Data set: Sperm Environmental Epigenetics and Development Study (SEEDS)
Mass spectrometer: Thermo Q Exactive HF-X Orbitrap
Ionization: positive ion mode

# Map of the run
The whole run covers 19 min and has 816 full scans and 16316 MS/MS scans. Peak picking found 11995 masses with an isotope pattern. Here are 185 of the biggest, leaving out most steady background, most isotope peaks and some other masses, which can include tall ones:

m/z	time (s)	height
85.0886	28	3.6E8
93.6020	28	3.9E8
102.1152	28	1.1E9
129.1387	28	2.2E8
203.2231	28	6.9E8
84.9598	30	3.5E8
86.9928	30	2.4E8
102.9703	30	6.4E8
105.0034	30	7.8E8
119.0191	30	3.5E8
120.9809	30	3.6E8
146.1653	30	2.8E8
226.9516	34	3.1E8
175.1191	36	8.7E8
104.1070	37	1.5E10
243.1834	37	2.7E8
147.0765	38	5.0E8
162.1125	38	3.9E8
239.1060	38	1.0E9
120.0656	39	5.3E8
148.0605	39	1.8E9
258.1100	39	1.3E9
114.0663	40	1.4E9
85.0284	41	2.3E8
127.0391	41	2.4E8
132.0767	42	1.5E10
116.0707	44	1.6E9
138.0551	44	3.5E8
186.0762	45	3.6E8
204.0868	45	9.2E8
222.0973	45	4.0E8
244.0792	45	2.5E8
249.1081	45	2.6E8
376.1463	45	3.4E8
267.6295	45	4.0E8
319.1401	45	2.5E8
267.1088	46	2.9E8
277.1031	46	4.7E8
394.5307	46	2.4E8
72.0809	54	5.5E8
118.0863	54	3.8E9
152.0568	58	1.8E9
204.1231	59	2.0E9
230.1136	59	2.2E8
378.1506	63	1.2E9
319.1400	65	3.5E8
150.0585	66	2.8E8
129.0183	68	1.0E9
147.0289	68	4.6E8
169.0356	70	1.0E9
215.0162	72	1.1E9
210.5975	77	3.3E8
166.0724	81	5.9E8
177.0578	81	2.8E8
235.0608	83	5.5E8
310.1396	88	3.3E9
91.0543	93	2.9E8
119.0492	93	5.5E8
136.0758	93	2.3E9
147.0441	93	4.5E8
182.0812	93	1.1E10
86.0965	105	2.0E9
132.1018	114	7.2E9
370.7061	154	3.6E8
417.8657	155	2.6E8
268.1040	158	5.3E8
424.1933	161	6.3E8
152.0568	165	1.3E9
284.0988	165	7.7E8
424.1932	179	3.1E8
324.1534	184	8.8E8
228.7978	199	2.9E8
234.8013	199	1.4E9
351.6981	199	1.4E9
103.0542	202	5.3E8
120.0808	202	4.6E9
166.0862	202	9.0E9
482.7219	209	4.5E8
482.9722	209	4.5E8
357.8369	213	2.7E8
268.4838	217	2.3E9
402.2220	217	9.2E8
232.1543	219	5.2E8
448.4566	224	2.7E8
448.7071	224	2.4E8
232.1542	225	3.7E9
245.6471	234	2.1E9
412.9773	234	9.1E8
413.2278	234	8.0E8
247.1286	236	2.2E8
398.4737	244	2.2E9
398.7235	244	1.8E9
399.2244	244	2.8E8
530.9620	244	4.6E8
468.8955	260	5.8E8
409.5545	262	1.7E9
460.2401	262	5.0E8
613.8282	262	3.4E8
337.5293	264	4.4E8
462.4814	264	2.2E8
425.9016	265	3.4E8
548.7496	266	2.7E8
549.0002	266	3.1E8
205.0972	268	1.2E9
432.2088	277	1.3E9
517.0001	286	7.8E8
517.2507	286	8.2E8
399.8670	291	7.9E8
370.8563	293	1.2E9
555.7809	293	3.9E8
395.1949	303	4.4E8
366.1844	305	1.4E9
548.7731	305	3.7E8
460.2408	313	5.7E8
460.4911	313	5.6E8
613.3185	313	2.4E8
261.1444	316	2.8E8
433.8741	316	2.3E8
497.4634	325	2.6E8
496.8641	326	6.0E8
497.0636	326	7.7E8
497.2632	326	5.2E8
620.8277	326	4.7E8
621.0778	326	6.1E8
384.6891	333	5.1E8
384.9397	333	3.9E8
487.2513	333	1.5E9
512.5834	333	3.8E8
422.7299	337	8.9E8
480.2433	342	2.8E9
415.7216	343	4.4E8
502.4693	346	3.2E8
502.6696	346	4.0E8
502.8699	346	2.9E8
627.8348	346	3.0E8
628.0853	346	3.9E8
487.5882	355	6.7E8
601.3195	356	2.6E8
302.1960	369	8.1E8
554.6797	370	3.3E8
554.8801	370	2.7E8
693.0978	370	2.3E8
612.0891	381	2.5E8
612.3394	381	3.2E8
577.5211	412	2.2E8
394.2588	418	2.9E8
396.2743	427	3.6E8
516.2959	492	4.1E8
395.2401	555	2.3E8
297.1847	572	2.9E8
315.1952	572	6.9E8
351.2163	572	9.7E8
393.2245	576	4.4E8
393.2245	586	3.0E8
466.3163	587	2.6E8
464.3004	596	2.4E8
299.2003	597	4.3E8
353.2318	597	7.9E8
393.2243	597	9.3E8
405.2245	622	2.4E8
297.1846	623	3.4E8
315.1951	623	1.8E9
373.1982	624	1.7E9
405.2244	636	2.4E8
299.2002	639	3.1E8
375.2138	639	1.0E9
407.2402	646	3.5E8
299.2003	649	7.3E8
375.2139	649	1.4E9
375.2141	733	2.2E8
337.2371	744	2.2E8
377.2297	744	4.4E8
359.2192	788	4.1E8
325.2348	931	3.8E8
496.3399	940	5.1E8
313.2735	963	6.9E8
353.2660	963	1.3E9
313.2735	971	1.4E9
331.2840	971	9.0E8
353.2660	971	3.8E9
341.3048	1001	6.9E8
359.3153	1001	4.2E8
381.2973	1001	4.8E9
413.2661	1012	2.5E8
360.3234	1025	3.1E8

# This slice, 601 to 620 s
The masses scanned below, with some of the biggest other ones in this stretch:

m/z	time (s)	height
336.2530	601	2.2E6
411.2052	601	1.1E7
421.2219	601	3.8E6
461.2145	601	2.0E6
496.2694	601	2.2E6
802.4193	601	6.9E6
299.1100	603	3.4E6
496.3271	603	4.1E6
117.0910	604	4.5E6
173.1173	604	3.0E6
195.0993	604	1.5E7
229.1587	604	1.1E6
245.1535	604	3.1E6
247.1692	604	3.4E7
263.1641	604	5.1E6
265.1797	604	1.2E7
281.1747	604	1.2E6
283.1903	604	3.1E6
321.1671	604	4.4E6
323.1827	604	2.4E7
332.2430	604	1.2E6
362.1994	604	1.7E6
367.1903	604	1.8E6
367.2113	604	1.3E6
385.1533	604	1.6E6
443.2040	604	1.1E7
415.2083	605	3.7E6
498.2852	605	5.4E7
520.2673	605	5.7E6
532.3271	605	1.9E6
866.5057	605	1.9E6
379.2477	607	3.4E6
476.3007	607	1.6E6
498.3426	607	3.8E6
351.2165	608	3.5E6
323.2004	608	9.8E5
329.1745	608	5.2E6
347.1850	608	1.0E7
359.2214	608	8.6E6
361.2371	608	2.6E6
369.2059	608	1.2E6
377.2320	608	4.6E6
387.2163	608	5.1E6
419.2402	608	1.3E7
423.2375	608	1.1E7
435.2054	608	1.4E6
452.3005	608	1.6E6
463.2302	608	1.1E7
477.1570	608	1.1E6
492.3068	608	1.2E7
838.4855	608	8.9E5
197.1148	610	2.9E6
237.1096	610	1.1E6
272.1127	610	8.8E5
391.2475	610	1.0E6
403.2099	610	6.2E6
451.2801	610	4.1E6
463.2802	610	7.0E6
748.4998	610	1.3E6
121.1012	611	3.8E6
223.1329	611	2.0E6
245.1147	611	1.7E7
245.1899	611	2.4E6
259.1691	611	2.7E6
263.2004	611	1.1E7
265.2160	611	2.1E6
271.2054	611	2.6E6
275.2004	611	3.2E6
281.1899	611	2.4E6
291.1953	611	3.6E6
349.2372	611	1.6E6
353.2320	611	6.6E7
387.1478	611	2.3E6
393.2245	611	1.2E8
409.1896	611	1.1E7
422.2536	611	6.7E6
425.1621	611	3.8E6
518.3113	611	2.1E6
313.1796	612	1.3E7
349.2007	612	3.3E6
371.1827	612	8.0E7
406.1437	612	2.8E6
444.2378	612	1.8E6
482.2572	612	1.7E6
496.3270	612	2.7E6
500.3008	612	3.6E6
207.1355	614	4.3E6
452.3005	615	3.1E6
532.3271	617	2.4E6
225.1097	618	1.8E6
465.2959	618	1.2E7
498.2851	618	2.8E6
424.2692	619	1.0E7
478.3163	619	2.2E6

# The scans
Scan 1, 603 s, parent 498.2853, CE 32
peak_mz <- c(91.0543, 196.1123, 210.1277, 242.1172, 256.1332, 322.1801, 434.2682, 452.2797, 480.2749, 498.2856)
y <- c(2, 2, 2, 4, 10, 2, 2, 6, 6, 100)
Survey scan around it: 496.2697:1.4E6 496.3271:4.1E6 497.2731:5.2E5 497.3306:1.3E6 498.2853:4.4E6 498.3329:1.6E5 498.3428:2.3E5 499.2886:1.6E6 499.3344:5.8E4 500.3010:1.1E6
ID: Composition C29H40NO6+; not identified further. (p = 0.99).
Peak formulas, by exact mass:
  498.2856 precursor
  480.2749 C29H38NO5+
  452.2797 C28H38NO4+
  434.2682 C28H36NO3+
  322.1801 C21H24NO2+
  256.1332 C16H18NO2+
  242.1172 C15H16NO2+
  210.1277 C15H16N+
  196.1123 C14H14N+
  91.0543 C7H7+

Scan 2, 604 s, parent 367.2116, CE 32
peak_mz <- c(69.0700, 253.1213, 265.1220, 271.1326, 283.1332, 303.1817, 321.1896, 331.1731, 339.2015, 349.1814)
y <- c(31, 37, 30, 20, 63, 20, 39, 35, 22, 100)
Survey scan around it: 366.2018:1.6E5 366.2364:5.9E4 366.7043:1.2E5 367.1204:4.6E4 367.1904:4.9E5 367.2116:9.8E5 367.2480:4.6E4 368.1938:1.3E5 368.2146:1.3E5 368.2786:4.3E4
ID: Composition C20H31O6+; not identified further. A better scan would help confirm this.

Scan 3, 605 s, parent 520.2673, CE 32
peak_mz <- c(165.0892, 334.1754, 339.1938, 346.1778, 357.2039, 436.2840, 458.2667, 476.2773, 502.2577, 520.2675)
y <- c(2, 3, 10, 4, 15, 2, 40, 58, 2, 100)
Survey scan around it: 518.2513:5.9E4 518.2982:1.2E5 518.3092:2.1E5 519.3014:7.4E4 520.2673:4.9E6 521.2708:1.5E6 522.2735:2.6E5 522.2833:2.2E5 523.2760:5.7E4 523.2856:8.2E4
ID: Likely formula C29H39NO6 ([M+Na]+, ion C29H39NNaO6+). (p = 0.85).
Peak formulas, by exact mass:
  520.2675 precursor
  476.2773 C28H39NNaO4+
  458.2667 C28H37NNaO3+
  357.2039 C20H30NaO4+
  346.1778 C21H25NNaO2+
  339.1938 C20H28NaO3+

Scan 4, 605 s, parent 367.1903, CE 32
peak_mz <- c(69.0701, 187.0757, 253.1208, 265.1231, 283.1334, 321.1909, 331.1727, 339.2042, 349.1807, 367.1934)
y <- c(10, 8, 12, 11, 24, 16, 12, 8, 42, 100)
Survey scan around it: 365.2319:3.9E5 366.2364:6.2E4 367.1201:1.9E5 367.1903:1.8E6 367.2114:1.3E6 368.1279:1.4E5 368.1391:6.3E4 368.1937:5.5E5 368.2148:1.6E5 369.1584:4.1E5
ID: Neutral losses: H2O to 349.1807. By mass alone: 69.0701 C5H9+.

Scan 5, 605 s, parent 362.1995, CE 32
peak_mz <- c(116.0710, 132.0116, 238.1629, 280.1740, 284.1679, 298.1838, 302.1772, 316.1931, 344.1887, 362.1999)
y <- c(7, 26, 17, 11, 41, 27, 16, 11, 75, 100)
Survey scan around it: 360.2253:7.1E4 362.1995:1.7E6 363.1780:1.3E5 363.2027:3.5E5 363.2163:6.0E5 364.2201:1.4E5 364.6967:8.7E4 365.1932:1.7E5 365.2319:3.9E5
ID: Best ion formula, uncertain: C17H32NO5S+. (p = 0.58). Likely class: Carboxylic acids and derivatives.
Peak formulas, by exact mass:
  362.1999 precursor
  344.1887 C17H30NO4S+
  298.1838 C16H28NO2S+
  284.1679 C15H26NO2S+
  280.1740 C16H26NOS+
  238.1629 C14H24NS+
  132.0116 C4H6NO2S+
  116.0710 C5H10NO2+

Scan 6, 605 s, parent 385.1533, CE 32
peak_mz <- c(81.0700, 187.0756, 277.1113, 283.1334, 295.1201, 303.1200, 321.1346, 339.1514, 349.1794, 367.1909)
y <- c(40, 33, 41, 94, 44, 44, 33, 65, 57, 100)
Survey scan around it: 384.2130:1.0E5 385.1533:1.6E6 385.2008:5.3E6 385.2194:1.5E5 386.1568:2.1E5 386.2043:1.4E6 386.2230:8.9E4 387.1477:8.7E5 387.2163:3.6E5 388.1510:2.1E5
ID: By mass alone: 81.0700 C6H9+. The spectrum may be mixed.

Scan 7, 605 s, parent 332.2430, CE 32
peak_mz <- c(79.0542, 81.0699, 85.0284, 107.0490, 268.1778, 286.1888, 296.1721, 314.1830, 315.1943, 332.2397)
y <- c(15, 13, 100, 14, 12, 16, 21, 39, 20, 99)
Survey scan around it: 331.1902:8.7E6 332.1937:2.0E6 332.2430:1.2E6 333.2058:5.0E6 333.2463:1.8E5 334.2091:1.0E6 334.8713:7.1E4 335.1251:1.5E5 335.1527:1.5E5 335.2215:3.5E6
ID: By mass alone: 107.0490 C7H7O+, 85.0284 C4H5O2+, 81.0699 C6H9+, 79.0542 C6H7+. The spectrum may be mixed.

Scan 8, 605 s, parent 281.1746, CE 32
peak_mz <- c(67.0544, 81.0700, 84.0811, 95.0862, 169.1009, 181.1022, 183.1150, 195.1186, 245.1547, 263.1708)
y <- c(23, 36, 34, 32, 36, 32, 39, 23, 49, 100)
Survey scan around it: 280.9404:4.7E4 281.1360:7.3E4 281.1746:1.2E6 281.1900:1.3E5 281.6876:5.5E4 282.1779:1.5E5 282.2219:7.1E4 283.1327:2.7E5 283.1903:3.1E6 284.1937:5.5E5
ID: Neutral losses: 2 H2O to 245.1547. By mass alone: 95.0862 C7H11+, 84.0811 C5H10N+, 81.0700 C6H9+, 67.0544 C5H7+. Possible markers: 84.0811 (lysine or pipecolate immonium).

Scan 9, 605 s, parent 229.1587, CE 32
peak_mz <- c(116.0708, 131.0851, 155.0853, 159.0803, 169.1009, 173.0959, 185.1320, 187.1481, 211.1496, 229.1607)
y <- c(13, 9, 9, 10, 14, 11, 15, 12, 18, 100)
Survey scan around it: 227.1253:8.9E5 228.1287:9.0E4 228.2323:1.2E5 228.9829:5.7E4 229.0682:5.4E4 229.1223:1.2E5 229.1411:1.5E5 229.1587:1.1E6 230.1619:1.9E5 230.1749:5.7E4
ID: Neutral losses: C2H2O to 187.1481, C4H8 to 173.0959. By mass alone: 169.1009 C13H13+, 155.0853 C12H11+, 131.0851 C10H11+.

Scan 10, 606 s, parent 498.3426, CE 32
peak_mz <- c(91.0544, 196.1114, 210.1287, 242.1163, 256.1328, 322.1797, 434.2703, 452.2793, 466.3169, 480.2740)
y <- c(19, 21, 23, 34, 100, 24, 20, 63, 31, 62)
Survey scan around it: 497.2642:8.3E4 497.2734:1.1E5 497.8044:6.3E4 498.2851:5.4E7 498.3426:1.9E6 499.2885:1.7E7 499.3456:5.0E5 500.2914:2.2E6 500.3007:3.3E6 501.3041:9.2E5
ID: Likely formula C27H47NO7 ([M+H]+, ion C27H48NO7+). A better scan would help confirm this. (p = 0.79) The spectrum may be mixed.
Peak formulas, by exact mass:
  466.3169 C26H44NO6+
  256.1328 C16H18NO2+
  210.1287 C15H16N+
  196.1114 C14H14N+
  91.0544 C7H7+

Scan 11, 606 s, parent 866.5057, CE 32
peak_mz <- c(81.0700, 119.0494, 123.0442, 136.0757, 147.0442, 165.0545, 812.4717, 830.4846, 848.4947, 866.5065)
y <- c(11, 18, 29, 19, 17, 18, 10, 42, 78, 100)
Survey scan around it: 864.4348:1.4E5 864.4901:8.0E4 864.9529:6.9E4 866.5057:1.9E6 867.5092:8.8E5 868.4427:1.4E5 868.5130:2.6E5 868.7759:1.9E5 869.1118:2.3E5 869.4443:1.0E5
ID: Neutral losses: H2O to 848.4947, 2 H2O to 830.4846. By mass alone: 136.0757 C8H10NO+, 123.0442 C7H7O2+, 81.0700 C6H9+. Possible markers: 136.0757 (tyrosine immonium).

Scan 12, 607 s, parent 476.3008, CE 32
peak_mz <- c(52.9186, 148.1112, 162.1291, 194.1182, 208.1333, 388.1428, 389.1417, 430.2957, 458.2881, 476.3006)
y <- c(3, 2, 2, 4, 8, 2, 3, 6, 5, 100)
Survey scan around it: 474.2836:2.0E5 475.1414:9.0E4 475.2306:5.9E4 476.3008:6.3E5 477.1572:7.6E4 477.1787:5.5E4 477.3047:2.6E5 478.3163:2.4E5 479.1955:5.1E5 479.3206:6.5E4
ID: Composition C27H42NO6+; not identified further. (p = 0.96).
Peak formulas, by exact mass:
  476.3006 precursor
  430.2957 C26H40NO4+
  208.1333 C12H18NO2+
  194.1182 C11H16NO2+

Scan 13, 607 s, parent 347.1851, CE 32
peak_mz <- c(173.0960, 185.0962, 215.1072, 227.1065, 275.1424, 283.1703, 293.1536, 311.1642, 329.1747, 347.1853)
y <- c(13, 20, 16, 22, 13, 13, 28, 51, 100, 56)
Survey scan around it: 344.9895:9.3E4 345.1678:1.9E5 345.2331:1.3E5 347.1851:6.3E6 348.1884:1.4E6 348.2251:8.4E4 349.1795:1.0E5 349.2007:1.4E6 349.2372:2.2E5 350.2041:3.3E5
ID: Composition C20H27O5+; not identified further. (p = 1.00).
Peak formulas, by exact mass:
  347.1853 precursor
  329.1747 C20H25O4+
  311.1642 C20H23O3+
  293.1536 C20H21O2+
  283.1703 C19H23O2+
  275.1424 C20H19O+
  227.1065 C15H15O2+
  215.1072 C14H15O2+
  185.0962 C13H13O+
  173.0960 C12H13O+

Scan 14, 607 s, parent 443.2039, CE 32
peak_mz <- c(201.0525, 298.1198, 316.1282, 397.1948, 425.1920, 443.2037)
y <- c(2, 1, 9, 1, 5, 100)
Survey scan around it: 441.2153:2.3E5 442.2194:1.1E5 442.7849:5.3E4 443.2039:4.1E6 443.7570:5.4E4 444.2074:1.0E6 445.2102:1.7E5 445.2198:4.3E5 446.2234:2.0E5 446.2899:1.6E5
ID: Best ion formula, uncertain: C23H32NaO7+. (p = 0.59).
Peak formulas, by exact mass:
  443.2037 precursor
  316.1282 C16H21NaO5+•
  201.0525 C10H10NaO3+
Ranked candidates for C23H32O7 [M+Na]+:
  O=C(O)C1(CCCCCc2c(O)c(O)cc(O)c2CCCCC2(C(=O)O)CC2)CC1 (7%)
  O=C(O)C1(CCCCCc2c(O)c(O)cc(CCCCC3(C(=O)O)CC3)c2O)CC1 (7%)
  O=C(O)C1(CCCCCc2c(CCCCC3(C(=O)O)CC3)cc(O)c(O)c2O)CC1 (7%)
  not listed (79%)

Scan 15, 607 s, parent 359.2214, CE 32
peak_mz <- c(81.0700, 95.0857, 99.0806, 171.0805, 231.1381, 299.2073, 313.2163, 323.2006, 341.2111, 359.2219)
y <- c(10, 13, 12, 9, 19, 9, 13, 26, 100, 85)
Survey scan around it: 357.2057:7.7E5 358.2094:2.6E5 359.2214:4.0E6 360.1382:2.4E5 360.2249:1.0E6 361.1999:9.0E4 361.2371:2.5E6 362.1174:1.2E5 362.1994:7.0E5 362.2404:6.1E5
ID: Composition C22H31O4+; not identified further. (p = 1.00).
Peak formulas, by exact mass:
  359.2219 precursor
  341.2111 C22H29O3+
  323.2006 C22H27O2+
  313.2163 C21H29O2+
  231.1381 C15H19O2+
  171.0805 C12H11O+
  99.0806 C6H11O+
  95.0857 C7H11+
  81.0700 C6H9+

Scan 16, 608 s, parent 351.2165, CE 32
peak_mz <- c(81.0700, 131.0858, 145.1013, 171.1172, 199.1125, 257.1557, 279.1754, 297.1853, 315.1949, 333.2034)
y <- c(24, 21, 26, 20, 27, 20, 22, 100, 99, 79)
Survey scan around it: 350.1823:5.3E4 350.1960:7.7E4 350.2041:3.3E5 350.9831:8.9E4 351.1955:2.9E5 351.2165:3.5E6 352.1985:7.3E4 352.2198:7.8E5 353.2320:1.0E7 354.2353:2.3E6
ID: Likely formula C20H30O5 ([M+H]+, ion C20H31O5+). (p = 0.74).
Peak formulas, by exact mass:
  315.1949 C20H27O3+
  297.1853 C20H25O2+
  279.1754 C20H23O+
  171.1172 C13H15+
  145.1013 C11H13+
  131.0858 C10H11+
  81.0700 C6H9+

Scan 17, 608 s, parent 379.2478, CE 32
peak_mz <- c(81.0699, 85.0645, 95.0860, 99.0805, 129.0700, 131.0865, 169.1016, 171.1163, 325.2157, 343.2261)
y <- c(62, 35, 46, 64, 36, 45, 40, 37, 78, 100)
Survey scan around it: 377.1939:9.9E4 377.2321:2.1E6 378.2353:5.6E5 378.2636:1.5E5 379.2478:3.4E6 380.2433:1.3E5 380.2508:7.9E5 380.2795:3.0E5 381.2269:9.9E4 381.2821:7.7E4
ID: Composition C22H35O5+; not identified further. (p = 1.00).
Peak formulas, by exact mass:
  343.2261 C22H31O3+
  325.2157 C22H29O2+
  171.1163 C13H15+
  169.1016 C13H13+
  131.0865 C10H11+
  129.0700 C10H9+
  99.0805 C6H11O+
  95.0860 C7H11+
  85.0645 C5H9O+
  81.0699 C6H9+

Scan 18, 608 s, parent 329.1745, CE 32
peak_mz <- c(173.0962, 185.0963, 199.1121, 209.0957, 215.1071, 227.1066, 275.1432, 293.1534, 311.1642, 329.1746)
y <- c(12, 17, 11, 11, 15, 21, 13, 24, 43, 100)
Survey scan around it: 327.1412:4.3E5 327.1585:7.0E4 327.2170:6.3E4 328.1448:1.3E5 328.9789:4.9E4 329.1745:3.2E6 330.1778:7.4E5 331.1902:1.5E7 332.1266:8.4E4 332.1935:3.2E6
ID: Comes out with scan 13, whose fragments include this mass, so it may be a piece broken off in the ion source. Going by this scan only: Composition C20H25O4+; not identified further. (p = 1.00).
Peak formulas, by exact mass:
  329.1746 precursor
  311.1642 C20H23O3+
  293.1534 C20H21O2+
  275.1432 C20H19O+
  227.1066 C15H15O2+
  215.1071 C14H15O2+
  209.0957 C15H13O+
  199.1121 C14H15O+
  185.0963 C13H13O+
  173.0962 C12H13O+

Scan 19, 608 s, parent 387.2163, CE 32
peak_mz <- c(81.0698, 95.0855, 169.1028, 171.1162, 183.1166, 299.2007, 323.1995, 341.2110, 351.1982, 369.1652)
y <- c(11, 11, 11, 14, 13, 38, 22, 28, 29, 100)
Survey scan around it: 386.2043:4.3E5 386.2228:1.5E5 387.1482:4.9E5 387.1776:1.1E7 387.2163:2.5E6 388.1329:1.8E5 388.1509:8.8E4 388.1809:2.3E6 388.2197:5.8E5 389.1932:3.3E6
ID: Best ion formula, uncertain: C23H31O5+. The spectrum may be mixed.

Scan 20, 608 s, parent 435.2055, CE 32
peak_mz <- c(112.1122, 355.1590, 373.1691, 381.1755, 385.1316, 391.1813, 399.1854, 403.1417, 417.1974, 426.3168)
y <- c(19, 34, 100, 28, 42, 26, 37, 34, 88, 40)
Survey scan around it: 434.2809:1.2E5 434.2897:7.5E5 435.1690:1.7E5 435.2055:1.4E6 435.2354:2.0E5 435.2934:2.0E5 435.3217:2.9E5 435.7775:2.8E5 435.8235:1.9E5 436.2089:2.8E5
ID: Neutral losses: 2 H2O to 399.1854. By mass alone: 112.1122 C7H14N+.

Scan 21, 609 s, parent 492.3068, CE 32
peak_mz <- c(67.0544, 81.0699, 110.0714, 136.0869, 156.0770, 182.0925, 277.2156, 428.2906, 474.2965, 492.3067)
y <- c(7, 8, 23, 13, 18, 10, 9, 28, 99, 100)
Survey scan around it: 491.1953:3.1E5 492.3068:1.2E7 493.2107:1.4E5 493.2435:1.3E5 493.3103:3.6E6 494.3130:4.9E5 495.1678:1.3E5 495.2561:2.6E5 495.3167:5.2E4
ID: Composition C26H42N3O6+; not identified further. (p = 0.95).
Peak formulas, by exact mass:
  492.3067 precursor
  474.2965 C26H40N3O5+
  428.2906 C25H38N3O3+
  277.2156 C18H29O2+
  182.0925 C8H12N3O2+
  156.0770 C6H10N3O2+
  136.0869 C7H10N3+
  110.0714 C5H8N3+
  81.0699 C6H9+
  67.0544 C5H7+

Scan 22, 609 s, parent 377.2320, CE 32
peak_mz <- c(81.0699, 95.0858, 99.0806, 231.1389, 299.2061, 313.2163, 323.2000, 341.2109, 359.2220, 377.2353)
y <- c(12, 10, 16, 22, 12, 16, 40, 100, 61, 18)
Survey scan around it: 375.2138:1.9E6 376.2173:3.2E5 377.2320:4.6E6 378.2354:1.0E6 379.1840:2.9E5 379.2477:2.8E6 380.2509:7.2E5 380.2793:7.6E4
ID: Composition C22H33O5+; not identified further. (p = 1.00).
Peak formulas, by exact mass:
  377.2353 precursor
  359.2220 C22H31O4+
  341.2109 C22H29O3+
  323.2000 C22H27O2+
  313.2163 C21H29O2+
  231.1389 C15H19O2+
  99.0806 C6H11O+
  95.0858 C7H11+
  81.0699 C6H9+

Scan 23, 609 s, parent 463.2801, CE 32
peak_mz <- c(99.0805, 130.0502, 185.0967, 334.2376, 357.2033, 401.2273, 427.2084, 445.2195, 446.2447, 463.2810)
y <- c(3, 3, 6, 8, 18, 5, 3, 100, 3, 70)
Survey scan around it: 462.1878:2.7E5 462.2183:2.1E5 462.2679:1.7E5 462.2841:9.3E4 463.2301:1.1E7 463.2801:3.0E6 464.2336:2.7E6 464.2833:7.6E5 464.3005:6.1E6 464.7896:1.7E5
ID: Best ion formula, uncertain: C25H39N2O6+. This ion alone may not settle the call. Some main peaks are unassigned, so the spectrum may be mixed. The spectrum may be mixed.

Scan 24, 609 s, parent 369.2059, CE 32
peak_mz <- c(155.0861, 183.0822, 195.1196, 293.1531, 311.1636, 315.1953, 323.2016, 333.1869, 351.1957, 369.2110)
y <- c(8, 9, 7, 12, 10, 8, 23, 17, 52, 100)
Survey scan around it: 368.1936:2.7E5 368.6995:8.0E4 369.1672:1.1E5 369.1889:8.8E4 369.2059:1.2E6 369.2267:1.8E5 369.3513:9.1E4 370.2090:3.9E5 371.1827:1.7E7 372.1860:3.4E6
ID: Neutral losses: H2O to 351.1957, CH2O2 to 323.2016. By mass alone: 155.0861 C12H11+.

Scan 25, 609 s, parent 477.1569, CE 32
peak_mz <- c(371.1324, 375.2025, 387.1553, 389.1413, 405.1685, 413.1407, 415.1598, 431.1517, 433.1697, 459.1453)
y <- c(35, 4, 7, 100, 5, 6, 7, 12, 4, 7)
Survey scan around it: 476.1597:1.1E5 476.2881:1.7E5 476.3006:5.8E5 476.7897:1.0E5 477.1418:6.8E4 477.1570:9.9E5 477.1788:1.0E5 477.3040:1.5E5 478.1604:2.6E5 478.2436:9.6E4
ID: Neutral losses: CH2O2 to 431.1517. Ranked ion formulas (unconfirmed): C23H26N4NaO4S+, score 0.13.

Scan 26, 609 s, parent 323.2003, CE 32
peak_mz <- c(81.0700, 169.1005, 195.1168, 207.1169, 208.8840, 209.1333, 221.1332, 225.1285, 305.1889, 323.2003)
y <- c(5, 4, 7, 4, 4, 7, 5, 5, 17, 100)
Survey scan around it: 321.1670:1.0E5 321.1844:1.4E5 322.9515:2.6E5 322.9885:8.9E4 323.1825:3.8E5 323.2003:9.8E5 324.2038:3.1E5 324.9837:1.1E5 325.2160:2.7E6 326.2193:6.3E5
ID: Composition C22H27O2+; not identified further. (p = 0.97).
Peak formulas, by exact mass:
  323.2003 precursor
  225.1285 C16H17O+
  221.1332 C17H17+
  209.1333 C16H17+
  207.1169 C16H15+
  195.1168 C15H15+
  169.1005 C13H13+
  81.0700 C6H9+

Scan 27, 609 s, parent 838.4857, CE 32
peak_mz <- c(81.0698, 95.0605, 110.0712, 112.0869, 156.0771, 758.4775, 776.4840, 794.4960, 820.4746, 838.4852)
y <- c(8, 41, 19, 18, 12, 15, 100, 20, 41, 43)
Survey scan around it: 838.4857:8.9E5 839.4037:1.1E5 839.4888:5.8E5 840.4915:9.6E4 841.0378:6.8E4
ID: Best ion formula, uncertain: C46H68N3O11+. (p = 0.59).
Peak formulas, by exact mass:
  838.4852 precursor
  820.4746 C46H66N3O10+
  794.4960 C45H68N3O9+
  776.4840 C45H66N3O8+
  156.0771 C6H10N3O2+
  112.0869 C5H10N3+
  110.0712 C5H8N3+
  95.0605 C5H7N2+
  81.0698 C6H9+

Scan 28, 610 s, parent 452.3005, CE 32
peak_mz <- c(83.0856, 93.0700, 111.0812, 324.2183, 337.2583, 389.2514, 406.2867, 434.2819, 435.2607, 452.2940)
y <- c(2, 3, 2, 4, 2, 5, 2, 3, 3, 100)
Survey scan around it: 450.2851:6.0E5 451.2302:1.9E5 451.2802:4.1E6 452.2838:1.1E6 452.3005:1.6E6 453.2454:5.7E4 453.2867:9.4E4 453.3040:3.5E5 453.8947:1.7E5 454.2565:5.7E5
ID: By mass alone: 93.0700 C7H9+, 83.0856 C6H11+.

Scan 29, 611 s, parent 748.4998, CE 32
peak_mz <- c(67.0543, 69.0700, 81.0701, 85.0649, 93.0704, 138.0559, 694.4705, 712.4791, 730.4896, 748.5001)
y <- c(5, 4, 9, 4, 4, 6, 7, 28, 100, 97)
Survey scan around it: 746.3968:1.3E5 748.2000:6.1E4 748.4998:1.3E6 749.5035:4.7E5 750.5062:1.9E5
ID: Best ion formula, uncertain: C42H70NO10+. (p = 0.57).
Peak formulas, by exact mass:
  748.5001 precursor
  730.4896 C42H68NO9+
  712.4791 C42H66NO8+
  694.4705 C42H64NO7+
  138.0559 C7H8NO2+
  93.0704 C7H9+
  81.0701 C6H9+
  67.0543 C5H7+

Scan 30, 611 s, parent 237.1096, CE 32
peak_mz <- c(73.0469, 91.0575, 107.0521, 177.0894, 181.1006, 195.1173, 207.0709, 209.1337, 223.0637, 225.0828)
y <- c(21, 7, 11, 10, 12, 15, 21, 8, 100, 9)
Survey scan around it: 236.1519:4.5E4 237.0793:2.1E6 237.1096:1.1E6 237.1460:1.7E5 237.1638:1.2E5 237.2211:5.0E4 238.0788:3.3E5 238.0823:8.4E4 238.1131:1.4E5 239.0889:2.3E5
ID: Reads as siloxane background ion. (p = 0.95) The spectrum may be mixed.

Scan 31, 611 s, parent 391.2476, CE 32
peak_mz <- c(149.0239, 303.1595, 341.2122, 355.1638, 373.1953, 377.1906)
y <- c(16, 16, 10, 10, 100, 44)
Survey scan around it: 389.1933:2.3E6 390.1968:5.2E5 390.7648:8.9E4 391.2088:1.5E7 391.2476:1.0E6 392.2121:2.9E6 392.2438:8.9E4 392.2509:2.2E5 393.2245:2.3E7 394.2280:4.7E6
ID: Best ion formula, uncertain: C23H35O5+. This ion alone may not settle the call. The spectrum may be mixed.

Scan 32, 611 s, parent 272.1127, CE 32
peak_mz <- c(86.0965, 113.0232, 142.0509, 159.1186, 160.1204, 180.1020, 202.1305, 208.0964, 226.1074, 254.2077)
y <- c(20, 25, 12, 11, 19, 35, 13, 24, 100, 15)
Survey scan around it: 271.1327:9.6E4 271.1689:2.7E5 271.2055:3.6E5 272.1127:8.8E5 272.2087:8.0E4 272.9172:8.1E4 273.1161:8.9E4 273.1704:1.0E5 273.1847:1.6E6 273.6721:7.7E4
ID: Best ion formula, uncertain: C12H18NO6+. (p = 0.82).
Peak formulas, by exact mass:
  226.1074 C11H16NO4+
  208.0964 C11H14NO3+
  180.1020 C10H14NO2+
  142.0509 C6H8NO3+
  113.0232 C5H5O3+
  86.0965 C5H12N+

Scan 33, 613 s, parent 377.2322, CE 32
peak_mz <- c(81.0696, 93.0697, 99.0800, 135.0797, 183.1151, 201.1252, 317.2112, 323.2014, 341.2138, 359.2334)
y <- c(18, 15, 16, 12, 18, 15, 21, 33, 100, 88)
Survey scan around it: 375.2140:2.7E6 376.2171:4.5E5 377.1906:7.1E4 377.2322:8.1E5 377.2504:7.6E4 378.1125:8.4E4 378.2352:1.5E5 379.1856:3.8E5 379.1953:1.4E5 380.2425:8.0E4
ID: Best ion formula, uncertain: C22H33O5+.

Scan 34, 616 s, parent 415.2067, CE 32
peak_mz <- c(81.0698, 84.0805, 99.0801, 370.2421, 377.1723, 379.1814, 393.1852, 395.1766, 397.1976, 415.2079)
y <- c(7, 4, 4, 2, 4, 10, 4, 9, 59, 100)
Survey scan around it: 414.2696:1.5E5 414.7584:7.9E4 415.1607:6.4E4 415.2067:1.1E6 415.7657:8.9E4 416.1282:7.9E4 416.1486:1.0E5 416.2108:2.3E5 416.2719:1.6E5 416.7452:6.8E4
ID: Neutral losses: H2O to 397.1976. By mass alone: 84.0805 C5H10N+, 81.0698 C6H9+.

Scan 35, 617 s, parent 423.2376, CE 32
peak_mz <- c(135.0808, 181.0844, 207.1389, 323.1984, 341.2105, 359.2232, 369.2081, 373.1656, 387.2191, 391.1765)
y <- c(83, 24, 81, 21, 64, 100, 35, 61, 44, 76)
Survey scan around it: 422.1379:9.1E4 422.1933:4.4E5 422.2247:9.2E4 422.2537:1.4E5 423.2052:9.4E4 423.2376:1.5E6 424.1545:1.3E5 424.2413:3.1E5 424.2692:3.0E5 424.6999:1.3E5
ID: Composition C23H35O7+; not identified further. A better scan would help confirm this. (p = 0.96).
Peak formulas, by exact mass:
  359.2232 C22H31O4+
  341.2105 C22H29O3+
  207.1389 C13H19O2+
  135.0808 C9H11O+

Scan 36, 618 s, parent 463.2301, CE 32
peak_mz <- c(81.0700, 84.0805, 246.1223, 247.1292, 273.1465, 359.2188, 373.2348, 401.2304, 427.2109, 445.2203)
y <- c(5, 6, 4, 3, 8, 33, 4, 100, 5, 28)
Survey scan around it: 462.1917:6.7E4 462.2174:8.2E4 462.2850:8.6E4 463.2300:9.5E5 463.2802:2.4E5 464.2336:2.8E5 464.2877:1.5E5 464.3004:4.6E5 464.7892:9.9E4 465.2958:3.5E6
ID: Likely formula C23H36O8 ([M+Na]+, ion C23H36NaO8+). A better scan would help confirm this. (p = 0.72).
Peak formulas, by exact mass:
  445.2203 C23H34NaO7+
  401.2304 C22H34NaO5+
  359.2188 C20H32NaO4+
  273.1465 C15H22NaO3+
  81.0700 C6H9+

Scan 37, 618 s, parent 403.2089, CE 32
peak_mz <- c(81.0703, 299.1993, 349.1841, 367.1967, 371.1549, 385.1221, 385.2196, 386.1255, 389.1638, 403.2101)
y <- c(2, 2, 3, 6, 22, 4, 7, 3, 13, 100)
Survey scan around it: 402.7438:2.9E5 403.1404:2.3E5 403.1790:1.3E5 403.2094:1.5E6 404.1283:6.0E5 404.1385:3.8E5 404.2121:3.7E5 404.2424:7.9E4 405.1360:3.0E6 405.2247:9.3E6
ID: Best ion formula, uncertain: C21H32NaO6+. A better scan would help confirm this.

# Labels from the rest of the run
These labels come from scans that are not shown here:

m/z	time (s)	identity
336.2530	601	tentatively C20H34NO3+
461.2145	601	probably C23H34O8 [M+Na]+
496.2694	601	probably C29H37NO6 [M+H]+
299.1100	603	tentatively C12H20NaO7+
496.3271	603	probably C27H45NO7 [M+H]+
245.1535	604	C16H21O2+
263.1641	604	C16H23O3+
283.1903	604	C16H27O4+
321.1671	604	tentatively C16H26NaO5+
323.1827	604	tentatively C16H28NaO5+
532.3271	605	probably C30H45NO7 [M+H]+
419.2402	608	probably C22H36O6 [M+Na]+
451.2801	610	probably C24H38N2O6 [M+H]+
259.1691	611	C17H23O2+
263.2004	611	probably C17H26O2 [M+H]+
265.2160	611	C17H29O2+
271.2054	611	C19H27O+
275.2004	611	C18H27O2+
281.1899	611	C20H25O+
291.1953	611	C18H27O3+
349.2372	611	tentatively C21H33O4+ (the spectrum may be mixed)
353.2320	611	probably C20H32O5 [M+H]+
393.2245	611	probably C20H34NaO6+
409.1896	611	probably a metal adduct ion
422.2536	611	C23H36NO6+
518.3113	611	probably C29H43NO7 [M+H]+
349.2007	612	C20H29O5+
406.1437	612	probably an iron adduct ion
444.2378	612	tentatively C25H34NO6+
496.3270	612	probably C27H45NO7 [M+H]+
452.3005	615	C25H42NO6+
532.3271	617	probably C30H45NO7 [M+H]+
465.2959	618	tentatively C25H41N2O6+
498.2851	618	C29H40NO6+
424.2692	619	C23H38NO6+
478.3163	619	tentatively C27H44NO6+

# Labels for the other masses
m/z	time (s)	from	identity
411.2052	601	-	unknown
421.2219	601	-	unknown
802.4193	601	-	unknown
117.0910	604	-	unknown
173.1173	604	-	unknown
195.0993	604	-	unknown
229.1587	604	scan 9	unknown
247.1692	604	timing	probably [M+H-2H2O]+ of the molecule that gives 283.1903 (C16H26O4)
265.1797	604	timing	probably [M+H-H2O]+ of the molecule that gives 283.1903 (C16H26O4)
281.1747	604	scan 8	unknown
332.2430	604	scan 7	unknown
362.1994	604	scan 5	tentatively C17H32NO5S+
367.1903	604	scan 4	unknown
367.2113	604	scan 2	probably C20H31O6+
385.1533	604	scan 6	unknown
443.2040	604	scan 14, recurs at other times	tentatively C23H32NaO7+ (perhaps background, or a peak's tail)
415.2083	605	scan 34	unknown
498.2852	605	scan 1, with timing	probably [M+H]+ of the molecule that gives 520.2673 (C29H39NO6)
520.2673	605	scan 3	probably C29H39NO6 [M+Na]+
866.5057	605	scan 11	unknown
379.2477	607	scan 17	C22H35O5+
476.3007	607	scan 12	C27H42NO6+
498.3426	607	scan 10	probably C27H47NO7 [M+H]+ (the spectrum may be mixed)
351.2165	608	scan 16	probably C20H30O5 [M+H]+
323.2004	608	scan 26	C22H27O2+
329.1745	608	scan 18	C20H25O4+
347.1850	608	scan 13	C20H27O5+
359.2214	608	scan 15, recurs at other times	C22H31O4+ (perhaps background, or a peak's tail)
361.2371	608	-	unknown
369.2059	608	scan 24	unknown
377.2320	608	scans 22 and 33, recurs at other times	C22H33O5+ (perhaps background, or a peak's tail)
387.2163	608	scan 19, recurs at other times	tentatively C23H31O5+ (the spectrum may be mixed) (perhaps background, or a peak's tail)
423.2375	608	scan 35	probably C23H35O7+
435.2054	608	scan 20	unknown
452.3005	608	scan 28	unknown
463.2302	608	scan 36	probably C23H36O8 [M+Na]+
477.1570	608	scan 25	unknown
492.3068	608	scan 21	C26H42N3O6+
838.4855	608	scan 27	tentatively C46H68N3O11+
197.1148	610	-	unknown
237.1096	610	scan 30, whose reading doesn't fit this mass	unknown
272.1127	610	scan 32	tentatively C12H18NO6+
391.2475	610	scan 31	tentatively C23H35O5+ (the spectrum may be mixed)
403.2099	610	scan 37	tentatively C21H32NaO6+
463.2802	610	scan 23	tentatively C25H39N2O6+ (the spectrum may be mixed)
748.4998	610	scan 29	tentatively C42H70NO10+
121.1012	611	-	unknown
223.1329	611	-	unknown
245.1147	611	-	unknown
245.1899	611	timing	probably [M+H-H2O]+ of the molecule that gives 263.2004 (C17H26O2)
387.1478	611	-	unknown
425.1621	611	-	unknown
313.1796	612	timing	probably [M+H-2H2O]+ of the molecule that gives 349.2007 (C20H28O5)
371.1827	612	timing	probably [M+Na]+ of the molecule that gives 349.2007 (C20H28O5)
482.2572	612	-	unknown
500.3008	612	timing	probably [M+H-H2O]+ of the molecule that gives 518.3113 (C29H43NO7)
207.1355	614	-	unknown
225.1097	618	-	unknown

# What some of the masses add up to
- At 604 s, 3 masses probably come from one molecule, C16H26O4: 283.1903 [M+H]+, 265.1797 [M+H-H2O]+ and 247.1692 [M+H-2H2O]+.
- At 605 s, 2 masses probably come from one molecule, C29H39NO6: 520.2673 [M+Na]+ and 498.2852 [M+H]+.
- At 611 s, 2 masses probably come from one molecule, C17H26O2: 263.2004 [M+H]+ and 245.1899 [M+H-H2O]+.
- At 611 s, 2 masses probably come from one molecule, C29H43NO7: 518.3113 [M+H]+ and 500.3008 [M+H-H2O]+.
- At 612 s, 3 masses probably come from one molecule, C20H28O5: 349.2007 [M+H]+, 371.1827 [M+Na]+ and 313.1796 [M+H-2H2O]+.